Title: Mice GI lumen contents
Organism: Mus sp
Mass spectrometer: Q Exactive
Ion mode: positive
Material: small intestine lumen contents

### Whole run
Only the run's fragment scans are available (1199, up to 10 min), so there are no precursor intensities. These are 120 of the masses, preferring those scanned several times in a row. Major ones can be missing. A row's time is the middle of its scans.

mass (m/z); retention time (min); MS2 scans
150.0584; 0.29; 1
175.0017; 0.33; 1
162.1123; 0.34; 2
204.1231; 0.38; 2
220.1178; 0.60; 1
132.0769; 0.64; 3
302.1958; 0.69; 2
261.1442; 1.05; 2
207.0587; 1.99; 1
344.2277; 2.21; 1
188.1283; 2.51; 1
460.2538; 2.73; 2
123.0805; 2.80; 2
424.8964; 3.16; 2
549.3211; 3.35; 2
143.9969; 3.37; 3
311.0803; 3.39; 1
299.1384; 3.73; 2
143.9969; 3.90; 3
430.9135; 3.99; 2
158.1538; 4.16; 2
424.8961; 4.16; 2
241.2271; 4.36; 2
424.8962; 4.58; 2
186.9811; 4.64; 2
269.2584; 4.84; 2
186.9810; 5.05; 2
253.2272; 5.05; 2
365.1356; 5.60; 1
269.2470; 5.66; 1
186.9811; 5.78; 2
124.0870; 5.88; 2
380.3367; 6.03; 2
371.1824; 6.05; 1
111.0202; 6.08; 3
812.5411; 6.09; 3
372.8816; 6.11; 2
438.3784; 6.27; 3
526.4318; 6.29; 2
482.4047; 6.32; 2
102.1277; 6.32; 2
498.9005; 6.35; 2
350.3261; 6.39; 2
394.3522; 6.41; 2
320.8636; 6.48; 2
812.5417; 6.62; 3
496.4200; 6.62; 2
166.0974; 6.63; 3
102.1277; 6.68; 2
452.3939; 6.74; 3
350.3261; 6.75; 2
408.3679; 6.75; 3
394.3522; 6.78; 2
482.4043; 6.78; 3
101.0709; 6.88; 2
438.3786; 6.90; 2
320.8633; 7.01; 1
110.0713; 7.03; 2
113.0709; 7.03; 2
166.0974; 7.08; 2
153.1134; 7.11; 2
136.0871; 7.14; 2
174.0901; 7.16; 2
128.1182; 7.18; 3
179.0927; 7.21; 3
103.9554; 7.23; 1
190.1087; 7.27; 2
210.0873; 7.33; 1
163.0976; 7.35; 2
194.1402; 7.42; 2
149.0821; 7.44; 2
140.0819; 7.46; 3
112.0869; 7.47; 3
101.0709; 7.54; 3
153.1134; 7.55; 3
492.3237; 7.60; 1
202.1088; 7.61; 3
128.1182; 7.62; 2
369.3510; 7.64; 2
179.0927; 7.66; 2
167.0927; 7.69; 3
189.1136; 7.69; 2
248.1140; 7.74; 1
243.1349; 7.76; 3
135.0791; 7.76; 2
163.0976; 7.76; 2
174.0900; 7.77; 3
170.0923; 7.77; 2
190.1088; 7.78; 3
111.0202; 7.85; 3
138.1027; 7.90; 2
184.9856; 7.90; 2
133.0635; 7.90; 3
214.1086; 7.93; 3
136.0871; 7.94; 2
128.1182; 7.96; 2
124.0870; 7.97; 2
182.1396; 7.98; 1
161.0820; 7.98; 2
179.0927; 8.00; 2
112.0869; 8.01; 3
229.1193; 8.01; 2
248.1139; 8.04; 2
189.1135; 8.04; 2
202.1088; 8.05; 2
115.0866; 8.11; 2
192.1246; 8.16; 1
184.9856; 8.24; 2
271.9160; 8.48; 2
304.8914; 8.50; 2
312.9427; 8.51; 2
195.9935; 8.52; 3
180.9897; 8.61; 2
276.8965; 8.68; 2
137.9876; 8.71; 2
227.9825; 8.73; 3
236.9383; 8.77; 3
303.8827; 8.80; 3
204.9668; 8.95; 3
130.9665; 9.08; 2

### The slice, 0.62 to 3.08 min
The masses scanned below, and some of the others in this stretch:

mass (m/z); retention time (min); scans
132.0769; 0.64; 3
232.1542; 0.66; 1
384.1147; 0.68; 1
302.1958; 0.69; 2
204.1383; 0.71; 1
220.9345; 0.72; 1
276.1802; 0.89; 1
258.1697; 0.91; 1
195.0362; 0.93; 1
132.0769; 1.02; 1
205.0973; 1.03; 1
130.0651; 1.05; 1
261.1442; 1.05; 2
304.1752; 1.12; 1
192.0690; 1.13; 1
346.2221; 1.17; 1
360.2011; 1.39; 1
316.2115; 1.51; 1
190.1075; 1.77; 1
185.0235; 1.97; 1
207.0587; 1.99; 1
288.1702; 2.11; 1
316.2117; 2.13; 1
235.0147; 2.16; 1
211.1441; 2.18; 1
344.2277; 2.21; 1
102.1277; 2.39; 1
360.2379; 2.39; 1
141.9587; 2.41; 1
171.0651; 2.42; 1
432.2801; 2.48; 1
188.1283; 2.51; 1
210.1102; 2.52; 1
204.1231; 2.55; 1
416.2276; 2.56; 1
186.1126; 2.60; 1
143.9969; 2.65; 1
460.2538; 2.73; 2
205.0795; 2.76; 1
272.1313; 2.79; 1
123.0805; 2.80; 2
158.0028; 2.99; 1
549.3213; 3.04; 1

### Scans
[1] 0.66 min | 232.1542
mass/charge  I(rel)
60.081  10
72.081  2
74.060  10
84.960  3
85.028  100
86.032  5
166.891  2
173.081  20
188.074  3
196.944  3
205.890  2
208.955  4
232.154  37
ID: Fragments are those of a acylcarnitine. Mass fits CAR 4:0, C11H21NO4, as [M+H]+.
Fragment ions:
60.081: C3H10N+ (loss of C8H12O4)
74.060: C3H8NO+ (loss of C8H14O3)
85.028: C4H5O2+ (loss of C7H17NO2)
173.081: C8H13O4+ (loss of C3H9N)
232.154: C11H22NO4+ precursor

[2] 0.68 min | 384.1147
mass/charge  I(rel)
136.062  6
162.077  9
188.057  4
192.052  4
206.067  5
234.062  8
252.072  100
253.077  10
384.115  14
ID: Putatively S-N6-succinyladenosine (C14H17N5O8, [M+H]+): O=C(O)CC(Nc1ncnc2c1ncn2C1OC(CO)C(O)C1O)C(=O)O. Belongs to Nucleosides, nucleotides, and analogues > Purine nucleosides.
Fragment ions:
136.062: C5H6N5+ protonated adenine
162.077: C7H8N5+
188.057: C8H6N5O+ (loss of C6H12O7)
192.052: C7H6N5O2+ (loss of C7H12O6)
206.067: C8H8N5O2+ (loss of C6H10O6)
234.062: C9H8N5O3+ (loss of C5H10O5)
252.072: C9H10N5O4+ (loss of C5H8O4)
384.115: C14H18N5O8+ precursor

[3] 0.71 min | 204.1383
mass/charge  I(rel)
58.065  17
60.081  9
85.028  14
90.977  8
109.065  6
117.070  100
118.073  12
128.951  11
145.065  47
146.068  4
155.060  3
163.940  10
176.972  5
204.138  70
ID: Ion formula probably C13H18NO+. Estimated probability 0.77.
Fragment ions:
58.065: C3H8N+ (loss of C10H10O)
60.081: C3H10N+ (loss of C10H8O)
109.065: C7H9O+ (loss of C6H9N)
117.070: C9H9+ (loss of C4H9NO)
145.065: C10H9O+ (loss of C3H9N)
204.138: C13H18NO+ precursor
Possible structures for C13H18NO [M]+ (probability):
C[N+](C)(C)CC(=O)C=Cc1ccccc1 (in silico): 11%
C[N+](C)(C)C1CCc2ccccc2C1=O (in silico): 5%
none of these: 84%

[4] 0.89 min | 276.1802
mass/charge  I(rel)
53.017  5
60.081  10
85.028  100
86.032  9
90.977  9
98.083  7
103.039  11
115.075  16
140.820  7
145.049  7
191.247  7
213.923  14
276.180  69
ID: Level 3: CAR 6:0;O | C13H25NO5 | [M+H]+.
Fragment ions:
60.081: C3H10N+
85.028: C4H5O2+ (loss of C9H21NO3)
103.039: C4H7O3+ (loss of C9H19NO2)
115.075: C6H11O2+ (loss of C7H15NO3)
145.049: C6H9O4+ (loss of C7H17NO)
276.180: C13H26NO5+ precursor

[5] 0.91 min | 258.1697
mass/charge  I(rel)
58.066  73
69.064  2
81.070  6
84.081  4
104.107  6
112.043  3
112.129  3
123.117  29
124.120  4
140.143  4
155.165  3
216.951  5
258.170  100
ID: C13H24NO4+; most likely C13H23NO4 as [M+H]+. No structure assigned. Estimated probability 0.98.
Fragment ions:
58.066: C3H8N+
81.070: C6H9+ (loss of C7H15NO4)
84.081: C5H10N+ (loss of C8H14O4)
104.107: C5H14NO+ (loss of C8H10O3)
123.117: C9H15+ (loss of C4H9NO4)
140.143: C9H18N+ (loss of C4H6O4)
258.170: C13H24NO4+ precursor
Possible structures for C13H23NO4 [M+H]+ (probability):
4-oxo-4-(2,2,6,6-tetramethylpiperidin-4-yl)oxybutanoic acid, CC1(C)CC(OC(=O)CCC(=O)O)CC(C)(C)N1: 39%
COC(=O)CC(=O)OC1CC(C)(C)NC(C)(C)C1: 7%
none of these: 54%

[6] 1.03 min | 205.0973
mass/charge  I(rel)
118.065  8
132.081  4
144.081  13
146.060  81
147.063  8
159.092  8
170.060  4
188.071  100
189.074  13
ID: Neutral formula C11H12N2O2 ([M+H]+); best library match Tryptophan, SMILES NC(Cc1c[nH]c2ccccc12)C(=O)O. Alternative with the same formula: O=C(O)CNCc1c[nH]c2ccccc12. Compound class: Organoheterocyclic compounds / Indoles and derivatives.
Fragment ions:
118.065: C8H8N+ (loss of C3H5NO2)
132.081: C9H10N+ (loss of C2H3NO2)
144.081: C10H10N+ (loss of CH3NO2)
146.060: C9H8NO+ (loss of C2H5NO)
159.092: C10H11N2+ (loss of CH2O2)
170.060: C11H8NO+ (loss of H2O + NH3)
188.071: C11H10NO2+ (loss of NH3)

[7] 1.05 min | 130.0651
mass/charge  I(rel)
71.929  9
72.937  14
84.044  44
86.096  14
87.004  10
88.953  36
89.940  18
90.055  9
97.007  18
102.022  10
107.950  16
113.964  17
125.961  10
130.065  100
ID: Ion formula probably C9H8N+. Possibly formed in the source. Some main peaks are unassigned, so the spectrum may be mixed.

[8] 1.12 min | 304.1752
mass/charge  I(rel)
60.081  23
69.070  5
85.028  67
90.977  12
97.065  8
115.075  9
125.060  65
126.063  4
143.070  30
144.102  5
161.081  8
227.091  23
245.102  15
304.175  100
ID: [M+H]+ of CAR 7:1;O2, C14H25NO6 (rule-based lipid annotation).
Fragment ions:
60.081: C3H10N+
69.070: C5H9+
85.028: C4H5O2+
97.065: C6H9O+
115.075: C6H11O2+ (loss of C8H15NO4)
125.060: C7H9O2+ (loss of C7H17NO4)
143.070: C7H11O3+ (loss of C7H15NO3)
144.102: C7H14NO2+ (loss of C7H12O4)
161.081: C7H13O4+ (loss of C7H13NO2)
227.091: C11H15O5+
245.102: C11H17O6+ (loss of C3H9N)
304.175: C14H26NO6+ precursor

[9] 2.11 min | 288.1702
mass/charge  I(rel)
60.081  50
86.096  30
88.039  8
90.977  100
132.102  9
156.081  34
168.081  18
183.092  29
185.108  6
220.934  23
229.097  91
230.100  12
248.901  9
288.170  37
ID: Ion formula probably C16H22N3O2+. Estimated probability 0.59.
Fragment ions:
60.081: C3H10N+
86.096: C5H12N+
88.039: C3H6NO2+
132.102: C6H14NO2+ (loss of C10H8N2)
156.081: C11H10N+ (loss of C5H12N2O2)
168.081: C12H10N+ (loss of C4H12N2O2)
183.092: C12H11N2+ (loss of C4H11NO2)
185.108: C12H13N2+ (loss of C4H9NO2)
229.097: C13H13N2O2+ (loss of C3H9N)
288.170: C16H22N3O2+ precursor
Possible structures for C16H22N3O2 [M]+ (probability):
C[N+](C)(C)CC1NC(C(=O)O)Cc2c1[nH]c1ccccc21 (in silico): 20%
none of these: 80%

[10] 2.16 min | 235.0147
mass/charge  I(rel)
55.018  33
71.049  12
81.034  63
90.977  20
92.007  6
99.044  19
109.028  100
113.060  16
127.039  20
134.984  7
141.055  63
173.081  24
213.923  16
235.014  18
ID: C8H8N2NaO3S+; most likely C8H8N2O3S as [M+Na]+. No structure assigned. This ion alone may not settle the call. Estimated probability 0.80.
Fragment ions:
55.018: C3H3O+ (loss of C5H5N2NaO2S)
71.049: C4H7O+ (loss of C4HN2NaO2S)
81.034: C5H5O+ (loss of C3H3N2NaO2S)
99.044: C5H7O2+ (loss of C3HN2NaOS)
109.028: C6H5O2+ (loss of C2H3N2NaOS)
127.039: C6H7O3+ (loss of C2HN2NaS)
141.055: C8H8NNa+•
235.014: C8H8N2NaO3S+ precursor

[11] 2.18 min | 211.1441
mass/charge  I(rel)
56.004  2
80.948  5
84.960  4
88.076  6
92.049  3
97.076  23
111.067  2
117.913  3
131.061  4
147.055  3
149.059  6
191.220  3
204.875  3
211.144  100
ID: Ion formula probably C11H19N2O2+. Estimated probability 0.70.
Fragment ions:
88.076: C4H10NO+ (loss of C7H9NO)
92.049: C6H6N+ (loss of C5H13NO2)
97.076: C5H9N2+ (loss of C6H10O2)
131.061: C8H7N2+
211.144: C11H19N2O2+ precursor

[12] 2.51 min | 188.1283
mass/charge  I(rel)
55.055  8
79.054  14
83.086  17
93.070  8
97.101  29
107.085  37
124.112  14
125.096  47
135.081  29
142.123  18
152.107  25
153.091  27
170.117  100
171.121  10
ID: Tentatively 9-amino-9-oxononanoic acid, NC(=O)CCCCCCCC(=O)O (C9H17NO3, [M+H]+). Estimated probability 0.52. Likely class: Fatty Acyls.
Fragment ions:
55.055: C4H7+ (loss of C5H11NO3)
79.054: C6H7+
83.086: C6H11+ (loss of C3H7NO3)
93.070: C7H9+
97.101: C7H13+ (loss of C2H5NO3)
107.085: C8H11+
124.112: C8H14N+ (loss of CH2O2 + H2O)
125.096: C8H13O+ (loss of CH5NO2)
135.081: C9H11O+ (loss of 2 H2O + NH3)
142.123: C8H16NO+ (loss of CH2O2)
152.107: C9H14NO+ (loss of 2 H2O)
153.091: C9H13O2+ (loss of H2O + NH3)
170.117: C9H16NO2+ (loss of H2O)
Possible structures for C9H17NO3 [M+H]+ (probability):
9-amino-9-oxononanoic acid, NC(=O)CCCCCCCC(=O)O: 52%
8-amino-7-oxononanoic acid, CC(N)C(=O)CCCCCC(=O)O: 7%
8-amino-2-methyl-8-oxooctanoic acid, CC(CCCCCC(N)=O)C(=O)O: 5%
none of these: 36%

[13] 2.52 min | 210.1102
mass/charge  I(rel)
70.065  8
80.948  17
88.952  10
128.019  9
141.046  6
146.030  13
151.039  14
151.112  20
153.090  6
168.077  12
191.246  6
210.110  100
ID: Comes out with scan 12, and together they fit one molecule, C9H17NO3, as [M+H]+ there and [M+Na]+ here. So this ion is probably C9H17NNaO3+.

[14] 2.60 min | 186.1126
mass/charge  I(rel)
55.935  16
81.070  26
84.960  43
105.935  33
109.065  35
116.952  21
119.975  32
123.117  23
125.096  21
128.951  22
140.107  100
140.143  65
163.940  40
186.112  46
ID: Ion formula probably C9H16NO3+.

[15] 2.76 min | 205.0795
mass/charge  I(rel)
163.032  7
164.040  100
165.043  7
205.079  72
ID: C11H13N2S+; most likely C11H12N2S as [M+H]+. No structure assigned. Estimated probability 0.77.
Fragment ions:
163.032: C8H7N2S+ (loss of C3H6)
164.040: C8H8N2S+•
205.079: C11H13N2S+ precursor
Possible structures for C11H12N2S [M+H]+ (probability):
1-methyl-2-prop-2-enylsulfanylbenzimidazole, C=CCSc1nc2ccccc2n1C: 21%
none of these: 79%

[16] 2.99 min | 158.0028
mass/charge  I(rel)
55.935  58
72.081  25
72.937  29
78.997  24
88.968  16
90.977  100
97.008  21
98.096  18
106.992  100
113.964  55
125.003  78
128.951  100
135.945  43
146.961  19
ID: Unassigned.

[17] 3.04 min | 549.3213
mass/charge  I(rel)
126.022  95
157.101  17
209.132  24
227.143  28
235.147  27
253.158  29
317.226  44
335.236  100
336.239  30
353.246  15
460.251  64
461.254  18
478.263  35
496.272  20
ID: C26H49N2O8S+; most likely C26H45NO8S as [M+NH4]+. No structure assigned. Estimated probability 0.72. Likely class: Steroids and steroid derivatives. A better scan would help confirm this.
Fragment ions:
126.022: C2H8NO3S+
157.101: C12H13+
227.143: C16H19O+
317.226: C16H33N2O2S+
460.251: C26H38NO4S+
478.263: C26H40NO5S+
496.272: C26H42NO6S+ (loss of 2 H2O + NH3)

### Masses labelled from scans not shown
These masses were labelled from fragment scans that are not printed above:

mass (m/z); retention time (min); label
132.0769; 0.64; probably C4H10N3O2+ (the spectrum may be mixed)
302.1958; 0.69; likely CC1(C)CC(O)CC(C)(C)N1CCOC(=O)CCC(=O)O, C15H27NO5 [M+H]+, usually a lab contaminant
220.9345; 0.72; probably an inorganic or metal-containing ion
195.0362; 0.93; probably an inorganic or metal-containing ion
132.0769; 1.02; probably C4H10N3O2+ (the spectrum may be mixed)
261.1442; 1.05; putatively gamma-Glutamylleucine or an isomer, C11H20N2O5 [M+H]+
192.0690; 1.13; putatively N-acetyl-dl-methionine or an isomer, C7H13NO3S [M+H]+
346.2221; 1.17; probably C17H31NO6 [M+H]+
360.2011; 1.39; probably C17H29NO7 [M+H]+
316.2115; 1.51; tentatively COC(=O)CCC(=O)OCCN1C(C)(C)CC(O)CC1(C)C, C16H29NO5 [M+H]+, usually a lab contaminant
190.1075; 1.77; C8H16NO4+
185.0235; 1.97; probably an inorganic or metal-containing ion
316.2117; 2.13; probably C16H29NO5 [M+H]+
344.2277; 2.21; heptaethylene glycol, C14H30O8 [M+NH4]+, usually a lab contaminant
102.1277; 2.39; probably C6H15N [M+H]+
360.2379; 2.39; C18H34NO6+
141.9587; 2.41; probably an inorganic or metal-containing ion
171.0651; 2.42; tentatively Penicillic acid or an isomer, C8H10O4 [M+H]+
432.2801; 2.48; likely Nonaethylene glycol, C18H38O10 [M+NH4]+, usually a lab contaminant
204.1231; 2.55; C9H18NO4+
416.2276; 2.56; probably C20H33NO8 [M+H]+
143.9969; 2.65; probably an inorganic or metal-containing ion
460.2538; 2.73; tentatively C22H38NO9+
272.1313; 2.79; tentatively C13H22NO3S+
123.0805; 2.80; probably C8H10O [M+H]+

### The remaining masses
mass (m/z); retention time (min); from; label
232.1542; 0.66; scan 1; CAR 4:0, C11H21NO4 [M+H]+
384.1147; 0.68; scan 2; putatively S-N6-succinyladenosine, C14H17N5O8 [M+H]+
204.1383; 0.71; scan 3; tentatively C13H18NO+
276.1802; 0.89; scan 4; CAR 6:0;O, C13H25NO5 [M+H]+
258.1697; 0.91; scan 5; probably C13H23NO4 [M+H]+
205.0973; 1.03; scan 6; putatively Tryptophan or an isomer, C11H12N2O2 [M+H]+
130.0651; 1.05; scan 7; tentatively C9H8N+ (the spectrum may be mixed)
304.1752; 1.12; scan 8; CAR 7:1;O2, C14H25NO6 [M+H]+
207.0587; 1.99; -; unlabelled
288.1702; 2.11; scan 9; tentatively C16H22N3O2+
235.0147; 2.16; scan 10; probably C8H8N2O3S [M+Na]+
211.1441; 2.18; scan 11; tentatively C11H19N2O2+
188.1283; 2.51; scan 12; tentatively 9-amino-9-oxononanoic acid, C9H17NO3 [M+H]+
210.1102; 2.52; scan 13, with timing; probably [M+Na]+ of the molecule that gives 188.1283 (tentatively 9-amino-9-oxononanoic acid)
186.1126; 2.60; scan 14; tentatively C9H16NO3+
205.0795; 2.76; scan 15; probably C11H12N2S [M+H]+
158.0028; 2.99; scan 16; unlabelled
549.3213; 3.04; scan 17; probably C26H45NO8S [M+NH4]+

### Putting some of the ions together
- At 2.51 min, 2 masses probably come from one molecule, tentatively 9-amino-9-oxononanoic acid (C9H17NO3): 188.1283 [M+H]+ and 210.1102 [M+Na]+.